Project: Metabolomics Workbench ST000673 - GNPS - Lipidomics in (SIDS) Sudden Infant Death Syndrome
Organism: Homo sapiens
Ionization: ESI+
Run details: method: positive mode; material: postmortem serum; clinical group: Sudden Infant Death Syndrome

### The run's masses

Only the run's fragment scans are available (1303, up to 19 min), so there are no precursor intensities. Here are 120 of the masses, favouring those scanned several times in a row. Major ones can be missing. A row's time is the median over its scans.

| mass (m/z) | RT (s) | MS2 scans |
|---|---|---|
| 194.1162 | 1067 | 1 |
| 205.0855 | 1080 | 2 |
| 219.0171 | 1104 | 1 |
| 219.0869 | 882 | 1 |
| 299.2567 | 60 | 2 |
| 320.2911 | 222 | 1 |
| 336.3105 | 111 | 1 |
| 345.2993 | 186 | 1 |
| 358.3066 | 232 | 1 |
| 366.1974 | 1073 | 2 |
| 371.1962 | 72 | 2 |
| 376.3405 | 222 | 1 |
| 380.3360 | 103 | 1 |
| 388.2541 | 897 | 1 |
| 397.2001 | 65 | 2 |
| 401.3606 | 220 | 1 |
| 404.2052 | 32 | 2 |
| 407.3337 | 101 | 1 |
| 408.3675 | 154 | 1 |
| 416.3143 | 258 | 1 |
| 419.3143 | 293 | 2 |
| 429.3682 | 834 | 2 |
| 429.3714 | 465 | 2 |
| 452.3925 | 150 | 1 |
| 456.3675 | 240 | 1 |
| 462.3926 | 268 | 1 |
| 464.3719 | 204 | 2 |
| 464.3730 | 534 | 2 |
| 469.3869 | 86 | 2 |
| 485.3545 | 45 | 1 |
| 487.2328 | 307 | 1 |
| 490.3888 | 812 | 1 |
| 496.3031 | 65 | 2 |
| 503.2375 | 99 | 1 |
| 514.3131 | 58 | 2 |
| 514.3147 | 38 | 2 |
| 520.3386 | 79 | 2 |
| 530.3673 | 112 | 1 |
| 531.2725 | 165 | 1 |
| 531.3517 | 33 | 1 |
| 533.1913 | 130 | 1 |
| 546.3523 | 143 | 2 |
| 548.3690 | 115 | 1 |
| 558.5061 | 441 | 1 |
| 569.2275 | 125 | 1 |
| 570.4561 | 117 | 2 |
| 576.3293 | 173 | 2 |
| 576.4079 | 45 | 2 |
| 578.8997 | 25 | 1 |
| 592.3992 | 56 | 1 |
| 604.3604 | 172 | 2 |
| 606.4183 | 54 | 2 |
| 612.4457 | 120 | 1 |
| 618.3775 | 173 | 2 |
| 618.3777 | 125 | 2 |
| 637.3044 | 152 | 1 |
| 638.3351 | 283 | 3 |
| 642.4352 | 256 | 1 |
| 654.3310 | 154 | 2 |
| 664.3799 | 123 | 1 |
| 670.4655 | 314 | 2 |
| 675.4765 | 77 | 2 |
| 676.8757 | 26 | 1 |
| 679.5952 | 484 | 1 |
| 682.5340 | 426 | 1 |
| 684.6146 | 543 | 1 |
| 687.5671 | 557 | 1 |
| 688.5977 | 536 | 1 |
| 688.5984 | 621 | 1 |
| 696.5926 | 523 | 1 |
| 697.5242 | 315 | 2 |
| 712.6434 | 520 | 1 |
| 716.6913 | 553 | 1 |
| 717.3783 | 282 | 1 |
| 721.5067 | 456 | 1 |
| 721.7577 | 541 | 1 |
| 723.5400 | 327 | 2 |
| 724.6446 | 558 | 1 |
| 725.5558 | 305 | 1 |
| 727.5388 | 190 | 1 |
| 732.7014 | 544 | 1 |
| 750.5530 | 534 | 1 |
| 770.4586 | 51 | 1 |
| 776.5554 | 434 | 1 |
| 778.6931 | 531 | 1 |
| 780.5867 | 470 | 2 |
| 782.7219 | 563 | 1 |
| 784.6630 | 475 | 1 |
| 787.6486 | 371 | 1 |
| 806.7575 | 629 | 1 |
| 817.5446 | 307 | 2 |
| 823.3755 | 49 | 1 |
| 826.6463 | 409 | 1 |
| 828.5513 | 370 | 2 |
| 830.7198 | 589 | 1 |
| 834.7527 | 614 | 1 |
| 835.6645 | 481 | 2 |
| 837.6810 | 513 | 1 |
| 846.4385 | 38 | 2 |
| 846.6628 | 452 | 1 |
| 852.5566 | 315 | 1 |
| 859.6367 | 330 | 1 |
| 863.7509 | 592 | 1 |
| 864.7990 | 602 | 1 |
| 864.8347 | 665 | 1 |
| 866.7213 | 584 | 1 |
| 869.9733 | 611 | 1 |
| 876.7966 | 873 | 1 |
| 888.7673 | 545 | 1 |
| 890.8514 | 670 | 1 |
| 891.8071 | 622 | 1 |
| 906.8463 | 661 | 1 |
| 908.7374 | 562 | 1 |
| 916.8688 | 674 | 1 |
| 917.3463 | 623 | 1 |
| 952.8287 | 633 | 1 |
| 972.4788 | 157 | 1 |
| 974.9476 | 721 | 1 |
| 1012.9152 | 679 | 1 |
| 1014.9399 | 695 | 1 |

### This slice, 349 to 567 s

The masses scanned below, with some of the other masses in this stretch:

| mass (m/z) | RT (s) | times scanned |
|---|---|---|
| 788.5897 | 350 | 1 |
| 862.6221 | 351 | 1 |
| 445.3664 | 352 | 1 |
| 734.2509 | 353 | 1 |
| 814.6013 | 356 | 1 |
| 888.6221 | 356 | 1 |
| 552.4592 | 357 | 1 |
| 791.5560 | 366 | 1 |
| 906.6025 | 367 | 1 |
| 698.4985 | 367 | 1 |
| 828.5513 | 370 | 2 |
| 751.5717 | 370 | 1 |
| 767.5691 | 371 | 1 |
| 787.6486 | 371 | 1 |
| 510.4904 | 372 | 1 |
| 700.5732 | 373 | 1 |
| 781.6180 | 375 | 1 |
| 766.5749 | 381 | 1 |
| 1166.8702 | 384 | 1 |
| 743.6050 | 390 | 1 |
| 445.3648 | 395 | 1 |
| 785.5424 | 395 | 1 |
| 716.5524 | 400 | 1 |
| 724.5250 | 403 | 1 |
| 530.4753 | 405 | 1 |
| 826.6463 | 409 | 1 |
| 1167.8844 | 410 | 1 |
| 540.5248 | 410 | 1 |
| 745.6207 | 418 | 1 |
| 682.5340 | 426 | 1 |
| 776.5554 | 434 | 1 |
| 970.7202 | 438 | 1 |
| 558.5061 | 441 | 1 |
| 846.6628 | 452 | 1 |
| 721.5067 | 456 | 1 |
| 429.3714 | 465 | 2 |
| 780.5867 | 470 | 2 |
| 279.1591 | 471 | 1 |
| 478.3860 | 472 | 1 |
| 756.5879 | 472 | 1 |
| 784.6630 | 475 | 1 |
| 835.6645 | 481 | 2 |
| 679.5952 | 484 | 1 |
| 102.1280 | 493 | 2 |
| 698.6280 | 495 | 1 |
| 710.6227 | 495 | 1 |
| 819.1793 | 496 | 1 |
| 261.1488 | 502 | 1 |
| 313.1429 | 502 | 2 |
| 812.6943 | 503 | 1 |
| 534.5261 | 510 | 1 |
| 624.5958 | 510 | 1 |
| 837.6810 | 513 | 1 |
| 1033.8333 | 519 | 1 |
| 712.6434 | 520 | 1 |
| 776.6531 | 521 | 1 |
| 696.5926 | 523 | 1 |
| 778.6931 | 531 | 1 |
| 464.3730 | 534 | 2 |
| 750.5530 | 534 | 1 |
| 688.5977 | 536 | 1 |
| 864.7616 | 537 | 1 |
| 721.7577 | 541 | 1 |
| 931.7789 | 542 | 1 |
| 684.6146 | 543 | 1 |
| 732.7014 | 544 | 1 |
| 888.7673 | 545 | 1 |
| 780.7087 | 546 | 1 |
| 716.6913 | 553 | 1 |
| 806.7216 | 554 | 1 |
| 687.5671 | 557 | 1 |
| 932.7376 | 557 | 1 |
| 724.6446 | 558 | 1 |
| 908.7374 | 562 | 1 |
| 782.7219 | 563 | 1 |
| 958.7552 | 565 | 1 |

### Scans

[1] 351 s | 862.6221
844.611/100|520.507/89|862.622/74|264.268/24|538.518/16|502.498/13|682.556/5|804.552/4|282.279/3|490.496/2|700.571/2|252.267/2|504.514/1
Tentatively the lipid Hex2Cer 34:1;O2 (C46H87NO13, [M+H]+). (p = 0.67).
Peak assignments: 862.622 C46H88NO13+ (precursor) | 844.611 C46H86NO12+ (loss of H2O) | 538.518 C34H68NO3+ | 520.507 C34H66NO2+ | 502.498 C34H64NO+ | 264.268 C18H34N+

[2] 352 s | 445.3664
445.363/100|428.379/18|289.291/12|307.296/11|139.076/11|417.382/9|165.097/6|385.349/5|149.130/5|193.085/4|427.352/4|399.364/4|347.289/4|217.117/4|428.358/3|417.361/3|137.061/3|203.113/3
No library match. Formula: undetermined. Precursor loses CH2O2 to 399.364.

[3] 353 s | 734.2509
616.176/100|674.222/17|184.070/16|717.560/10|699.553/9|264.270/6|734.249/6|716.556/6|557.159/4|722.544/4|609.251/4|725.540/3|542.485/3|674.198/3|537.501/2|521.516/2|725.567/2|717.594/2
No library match. Ranked ion formulas (unconfirmed): C35H41N3NaO13+, score 0.09.

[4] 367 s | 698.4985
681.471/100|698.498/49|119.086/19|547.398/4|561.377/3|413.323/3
Best ion formula, uncertain: C42H68NO7+. (p = 0.58).
Peak assignments: 698.498 C42H68NO7+ (precursor) | 681.471 C42H65O7+ (loss of NH3) | 119.086 C9H11+
Possible structures for C42H64O7 [M+NH4]+ (probability): CCCCCCCCCCCCCCCCCC(=O)OCC(O)C1OC(c2ccc(C)c(C)c2)OC2COC(c3ccc(C)c(C)c3)OC21: 14% | none of these: 86%

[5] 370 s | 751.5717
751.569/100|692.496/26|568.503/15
[M+Na]+ of SM 36:2;O2, C41H81N2O6P. (p = 0.96).
Peak assignments: 751.569 C41H81N2NaO6P+ (precursor) | 692.496 C38H72NNaO6P+ (loss of C3H9N)

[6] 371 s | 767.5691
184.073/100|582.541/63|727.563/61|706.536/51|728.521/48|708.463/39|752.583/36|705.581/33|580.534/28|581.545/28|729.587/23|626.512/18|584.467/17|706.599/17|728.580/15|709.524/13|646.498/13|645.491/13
Tentatively the lipid SM 38:5;O3 (C43H79N2O7P, [M+H]+). (p = 0.59).
Peak assignments: 727.563 C42H80O7P+ (loss of CN2) | 709.524 C40H74N2O6P+ (loss of C3H6O) | 645.491 C39H68NO4P+• | 184.073 C5H15NO4P+

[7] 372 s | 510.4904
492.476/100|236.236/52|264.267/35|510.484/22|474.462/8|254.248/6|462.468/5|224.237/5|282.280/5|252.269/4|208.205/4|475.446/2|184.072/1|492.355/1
Tentatively the lipid Cer 32:1;O2 (C32H63NO3, [M+H]+). (p = 0.56).
Peak assignments: 510.484 C32H64NO3+ (precursor) | 492.476 C32H62NO2+ (loss of H2O) | 462.468 C31H60NO+ (loss of CH4O2) | 282.280 C18H36NO+ | 264.267 C18H34N+ | 254.248 C16H32NO+ | 252.269 C17H34N+ | 224.237 C15H30N+ | 208.205 C14H26N+

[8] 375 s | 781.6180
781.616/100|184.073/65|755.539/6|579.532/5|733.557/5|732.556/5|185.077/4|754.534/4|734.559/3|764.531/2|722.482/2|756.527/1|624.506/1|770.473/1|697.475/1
Tentatively the lipid SM 40:4;O2 (C45H85N2O6P, [M+H]+). (p = 0.66).
Peak assignments: 781.616 C45H86N2O6P+ (precursor) | 184.073 C5H15NO4P+

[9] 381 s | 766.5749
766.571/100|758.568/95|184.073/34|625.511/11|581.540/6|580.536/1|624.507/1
Composition C44H81NO7P+; not identified further.

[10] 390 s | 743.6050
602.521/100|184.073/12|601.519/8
Composition C42H84N2O6P+; not identified further. A better scan would help confirm this.

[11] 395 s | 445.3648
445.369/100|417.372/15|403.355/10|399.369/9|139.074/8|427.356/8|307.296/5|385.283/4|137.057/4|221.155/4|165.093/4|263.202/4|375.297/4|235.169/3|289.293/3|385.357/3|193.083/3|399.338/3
Composition C29H49O3+; not identified further. A better scan would help confirm this.

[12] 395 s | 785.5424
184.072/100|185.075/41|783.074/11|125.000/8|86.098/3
Best ion formula, uncertain: C42H78N2O9P+. (p = 0.77).
Peak assignments: 125.000 C2H6O4P+

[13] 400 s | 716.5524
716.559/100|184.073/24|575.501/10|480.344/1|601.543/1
Tentatively the lipid PC O-32:2 (C40H78NO7P, [M+H]+). (p = 0.68).
Peak assignments: 716.559 C40H79NO7P+ (precursor) | 575.501 C37H67O4+ | 184.073 C5H15NO4P+

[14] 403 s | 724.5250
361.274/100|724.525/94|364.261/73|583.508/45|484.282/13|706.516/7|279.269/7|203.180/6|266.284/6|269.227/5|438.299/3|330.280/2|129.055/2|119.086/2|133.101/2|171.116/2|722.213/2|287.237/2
Tentatively the lipid PE O-36:5 (C41H74NO7P, [M+H]+). (p = 0.59).
Peak assignments: 724.525 C41H75NO7P+ (precursor) | 706.516 C41H73NO6P+ (loss of H2O) | 583.508 C39H67O3+ (loss of C2H8NO4P) | 484.282 C25H43NO6P+ | 361.274 C23H37O3+ | 279.269 C19H35O+ | 269.227 C20H29+ | 266.284 C18H36N+ | 203.180 C15H23+

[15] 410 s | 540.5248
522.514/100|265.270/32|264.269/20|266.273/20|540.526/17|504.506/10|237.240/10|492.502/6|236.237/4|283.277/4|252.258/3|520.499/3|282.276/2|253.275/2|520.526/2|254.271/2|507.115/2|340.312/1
Composition C34H68NO3+; not identified further. The selected precursor is its M+2 isotope peak.

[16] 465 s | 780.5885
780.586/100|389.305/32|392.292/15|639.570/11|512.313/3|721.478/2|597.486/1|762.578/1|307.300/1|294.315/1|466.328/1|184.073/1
Tentatively the lipid PE O-40:5 (C45H82NO7P, [M+H]+). (p = 0.52).
Peak assignments: 780.586 C45H83NO7P+ (precursor) | 639.570 C43H75O3+ (loss of C2H8NO4P) | 512.313 C27H47NO6P+ | 392.292 C20H43NO4P+ | 389.305 C25H41O3+

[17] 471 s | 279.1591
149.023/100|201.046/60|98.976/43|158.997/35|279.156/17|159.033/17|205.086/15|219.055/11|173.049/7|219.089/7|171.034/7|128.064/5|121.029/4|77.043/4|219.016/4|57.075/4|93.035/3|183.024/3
Probably not a sample metabolite as such: calcium adduct ion, CaC10H27N2O4+. (p = 0.73)

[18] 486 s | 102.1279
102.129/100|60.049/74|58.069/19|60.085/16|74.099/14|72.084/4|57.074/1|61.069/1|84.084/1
Best ion formula, uncertain: C6H16N+. Much of the strong signal is not assigned to this ion.

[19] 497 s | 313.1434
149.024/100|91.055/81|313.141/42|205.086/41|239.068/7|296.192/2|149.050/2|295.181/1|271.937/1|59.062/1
[M+H]+ of C19H20O4; probably Benzyl butyl phthalate, CCCCOC(=O)c1ccccc1C(=O)OCc1ccccc1 or a near isomer. (p = 0.81). Class: Benzene and substituted derivatives.
Peak assignments: 313.141 C19H21O4+ (precursor) | 205.086 C12H13O3+ (loss of C7H8O) | 149.024 C8H5O3+ (loss of C11H16O) | 91.055 C7H7+
Possible structures for C19H20O4 [M+H]+ (probability): Benzyl butyl phthalate, CCCCOC(=O)c1ccccc1C(=O)OCc1ccccc1: 45% | none of these: 55%

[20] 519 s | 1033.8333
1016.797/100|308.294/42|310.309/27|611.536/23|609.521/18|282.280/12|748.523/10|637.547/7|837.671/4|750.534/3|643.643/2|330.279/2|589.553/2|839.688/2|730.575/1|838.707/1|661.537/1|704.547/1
Best ion formula, uncertain: C61H114N2O8P+. (p = 0.65).
Peak assignments: 748.523 C43H75NO7P+ | 611.536 C36H71N2O5+ | 310.309 C20H40NO+ | 308.294 C20H38NO+ | 282.280 C18H36NO+
Possible structures for C61H110NO8P [M+NH4]+ (probability): CCC=CCC=CCC=CCC=CCC=CCCCCCCCCCCCCCCCCCCCCCC(=O)OCC(O)COP(=O)(O)OCCNC(=O)CCCCCCCCCC=CCCCCCC: 14% | CCCCC=CCCCCCCCCCCCCOCC(COP(=O)(O)OCCNC(=O)CCCCCCCCCC=CCCCCCC)OC(=O)CCCC=CCC=CCC=CCC=CCCCCC: 12% | none of these: 74%

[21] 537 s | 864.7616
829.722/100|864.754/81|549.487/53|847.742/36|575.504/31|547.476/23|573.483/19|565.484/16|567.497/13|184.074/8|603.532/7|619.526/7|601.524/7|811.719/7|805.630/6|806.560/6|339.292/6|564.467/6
Best ion formula, uncertain: C53H102NO7+. (p = 0.86). Class: Glycerolipids.
Peak assignments: 847.742 C53H99O7+ (loss of NH3) | 811.719 C53H95O5+ (loss of 2 H2O + NH3) | 619.526 C39H71O5+ | 603.532 C39H71O4+ | 575.504 C37H67O4+ | 567.497 C35H67O5+ | 565.484 C35H65O5+ | 549.487 C35H65O4+

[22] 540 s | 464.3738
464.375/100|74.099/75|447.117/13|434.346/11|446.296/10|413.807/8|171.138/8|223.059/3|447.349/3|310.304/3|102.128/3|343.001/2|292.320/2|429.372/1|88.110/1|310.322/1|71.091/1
Best ion formula, uncertain: C28H50NO4+. A better scan would help confirm this.

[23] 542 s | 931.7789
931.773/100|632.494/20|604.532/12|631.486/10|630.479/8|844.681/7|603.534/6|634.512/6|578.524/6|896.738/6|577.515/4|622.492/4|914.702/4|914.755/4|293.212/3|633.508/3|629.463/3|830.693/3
Best ion formula, uncertain: C57H104NO8+. The selected precursor is its M+1 isotope peak.

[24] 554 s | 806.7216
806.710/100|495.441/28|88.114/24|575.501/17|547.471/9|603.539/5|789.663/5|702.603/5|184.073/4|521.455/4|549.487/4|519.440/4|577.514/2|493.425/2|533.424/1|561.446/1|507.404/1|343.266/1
Composition C50H96NO6+; not identified further. (p = 0.92).
Peak assignments: 575.501 C37H67O4+ | 549.487 C35H65O4+ | 547.471 C35H63O4+ | 521.455 C33H61O4+ | 519.440 C33H59O4+ | 495.441 C31H59O4+ | 493.425 C31H57O4+

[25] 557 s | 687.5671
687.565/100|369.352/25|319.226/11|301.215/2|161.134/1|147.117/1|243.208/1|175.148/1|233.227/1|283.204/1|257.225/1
Probably CE 18:2;O, C45H76O3, as [M+Na]+. Another ion of the same compound would help confirm this. (p = 0.81).
Peak assignments: 687.565 C45H76NaO3+ (precursor) | 369.352 C27H45+

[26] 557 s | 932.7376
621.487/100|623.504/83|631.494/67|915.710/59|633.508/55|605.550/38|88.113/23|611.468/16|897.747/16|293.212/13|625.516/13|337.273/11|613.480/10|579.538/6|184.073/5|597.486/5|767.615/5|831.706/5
Best ion formula, uncertain: C59H98NO7+. (p = 0.59).
Peak assignments: 915.710 C59H95O7+ (loss of NH3) | 767.615 C49H83O6+ (loss of C10H15NO) | 633.508 C39H69O6+ | 631.494 C39H67O6+ | 625.516 C41H69O4+ | 623.504 C41H67O4+ | 621.487 C41H65O4+ | 613.480 C39H65O5+ | 611.468 C39H63O5+ | 605.550 C39H73O4+ | 597.486 C39H65O4+ | 337.273 C21H37O3+ | 293.212 C18H29O3+

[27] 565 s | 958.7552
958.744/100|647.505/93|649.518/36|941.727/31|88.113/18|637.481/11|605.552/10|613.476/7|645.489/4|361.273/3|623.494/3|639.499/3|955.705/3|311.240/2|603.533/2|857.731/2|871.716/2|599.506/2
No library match. Formula: undetermined. Precursor loses NH3 to 941.727. Fragments with one fitting formula: 88.113 C5H14N+.

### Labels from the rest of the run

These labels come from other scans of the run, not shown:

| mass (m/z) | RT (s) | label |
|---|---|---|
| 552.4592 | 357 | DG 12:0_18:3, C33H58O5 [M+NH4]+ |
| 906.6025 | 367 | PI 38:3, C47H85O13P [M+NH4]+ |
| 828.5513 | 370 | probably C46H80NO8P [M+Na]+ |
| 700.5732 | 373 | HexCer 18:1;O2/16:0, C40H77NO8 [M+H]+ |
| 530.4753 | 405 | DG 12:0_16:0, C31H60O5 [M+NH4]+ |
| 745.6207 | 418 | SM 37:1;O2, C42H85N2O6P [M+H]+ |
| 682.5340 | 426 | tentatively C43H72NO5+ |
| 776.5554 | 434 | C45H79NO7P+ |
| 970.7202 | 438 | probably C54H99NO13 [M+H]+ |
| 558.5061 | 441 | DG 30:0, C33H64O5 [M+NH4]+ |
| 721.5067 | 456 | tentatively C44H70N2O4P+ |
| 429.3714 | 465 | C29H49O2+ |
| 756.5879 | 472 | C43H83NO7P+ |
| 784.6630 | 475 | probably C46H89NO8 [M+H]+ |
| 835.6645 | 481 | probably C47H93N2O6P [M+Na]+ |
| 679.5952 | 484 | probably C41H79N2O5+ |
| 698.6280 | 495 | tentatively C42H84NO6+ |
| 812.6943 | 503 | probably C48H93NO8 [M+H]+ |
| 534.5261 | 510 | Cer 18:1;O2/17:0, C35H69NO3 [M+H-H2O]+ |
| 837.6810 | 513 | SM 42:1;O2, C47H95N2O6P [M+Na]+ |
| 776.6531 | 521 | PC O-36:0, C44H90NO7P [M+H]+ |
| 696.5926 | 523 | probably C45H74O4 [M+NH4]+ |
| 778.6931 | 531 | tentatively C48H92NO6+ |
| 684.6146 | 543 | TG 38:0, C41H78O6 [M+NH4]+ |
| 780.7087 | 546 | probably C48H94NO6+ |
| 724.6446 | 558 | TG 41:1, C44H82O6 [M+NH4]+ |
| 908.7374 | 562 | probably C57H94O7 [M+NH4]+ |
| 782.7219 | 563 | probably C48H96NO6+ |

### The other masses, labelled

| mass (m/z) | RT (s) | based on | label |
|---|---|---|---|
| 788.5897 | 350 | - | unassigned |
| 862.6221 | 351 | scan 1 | tentatively Hex2Cer 34:1;O2, C46H87NO13 [M+H]+ |
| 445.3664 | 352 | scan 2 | unassigned |
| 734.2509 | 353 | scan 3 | unassigned |
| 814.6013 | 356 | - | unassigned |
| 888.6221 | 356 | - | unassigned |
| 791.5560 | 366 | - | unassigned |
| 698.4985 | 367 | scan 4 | tentatively C42H68NO7+ |
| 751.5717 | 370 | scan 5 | SM 36:2;O2, C41H81N2O6P [M+Na]+ |
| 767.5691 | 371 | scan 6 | tentatively SM 38:5;O3, C43H79N2O7P [M+H]+ |
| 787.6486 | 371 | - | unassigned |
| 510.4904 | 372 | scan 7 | tentatively Cer 32:1;O2, C32H63NO3 [M+H]+ |
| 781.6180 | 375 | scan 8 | tentatively SM 40:4;O2, C45H85N2O6P [M+H]+ |
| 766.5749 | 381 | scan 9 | probably C44H81NO7P+ |
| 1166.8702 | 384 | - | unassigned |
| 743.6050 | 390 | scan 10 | probably C42H84N2O6P+ |
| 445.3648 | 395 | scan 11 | probably C29H49O3+ |
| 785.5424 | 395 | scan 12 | tentatively C42H78N2O9P+ |
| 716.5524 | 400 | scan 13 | tentatively PC O-32:2, C40H78NO7P [M+H]+ |
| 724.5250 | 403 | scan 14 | tentatively PE O-36:5, C41H74NO7P [M+H]+ |
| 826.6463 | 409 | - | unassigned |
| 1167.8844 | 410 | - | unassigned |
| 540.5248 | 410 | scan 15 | perhaps an isotope peak of C34H68NO3+ |
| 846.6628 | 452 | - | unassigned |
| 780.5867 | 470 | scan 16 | tentatively PE O-40:5, C45H82NO7P [M+H]+ |
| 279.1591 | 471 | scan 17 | probably a calcium adduct ion |
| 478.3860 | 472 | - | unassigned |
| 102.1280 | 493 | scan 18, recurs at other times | tentatively C6H16N+ (the spectrum may be mixed) (perhaps background, or a peak's tail) |
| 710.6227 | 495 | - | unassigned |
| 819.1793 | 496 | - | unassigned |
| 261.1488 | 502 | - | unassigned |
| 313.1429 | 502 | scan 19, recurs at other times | likely Benzyl butyl phthalate or an isomer, C19H20O4 [M+H]+, usually a lab contaminant (perhaps background, or a peak's tail) |
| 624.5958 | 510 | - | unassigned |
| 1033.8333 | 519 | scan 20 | tentatively C61H114N2O8P+ |
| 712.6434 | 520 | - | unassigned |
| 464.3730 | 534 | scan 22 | tentatively C28H50NO4+ |
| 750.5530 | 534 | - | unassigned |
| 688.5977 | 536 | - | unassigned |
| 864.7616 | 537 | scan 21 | tentatively C53H102NO7+ |
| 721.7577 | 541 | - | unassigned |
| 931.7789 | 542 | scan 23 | perhaps an isotope peak of C57H104NO8+ |
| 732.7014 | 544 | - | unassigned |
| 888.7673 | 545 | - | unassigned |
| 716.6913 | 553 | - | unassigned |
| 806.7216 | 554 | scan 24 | C50H96NO6+ |
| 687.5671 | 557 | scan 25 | likely CE 18:2;O, C45H76O3 [M+Na]+ |
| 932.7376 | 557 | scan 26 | tentatively C59H98NO7+ |
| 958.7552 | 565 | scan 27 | unassigned |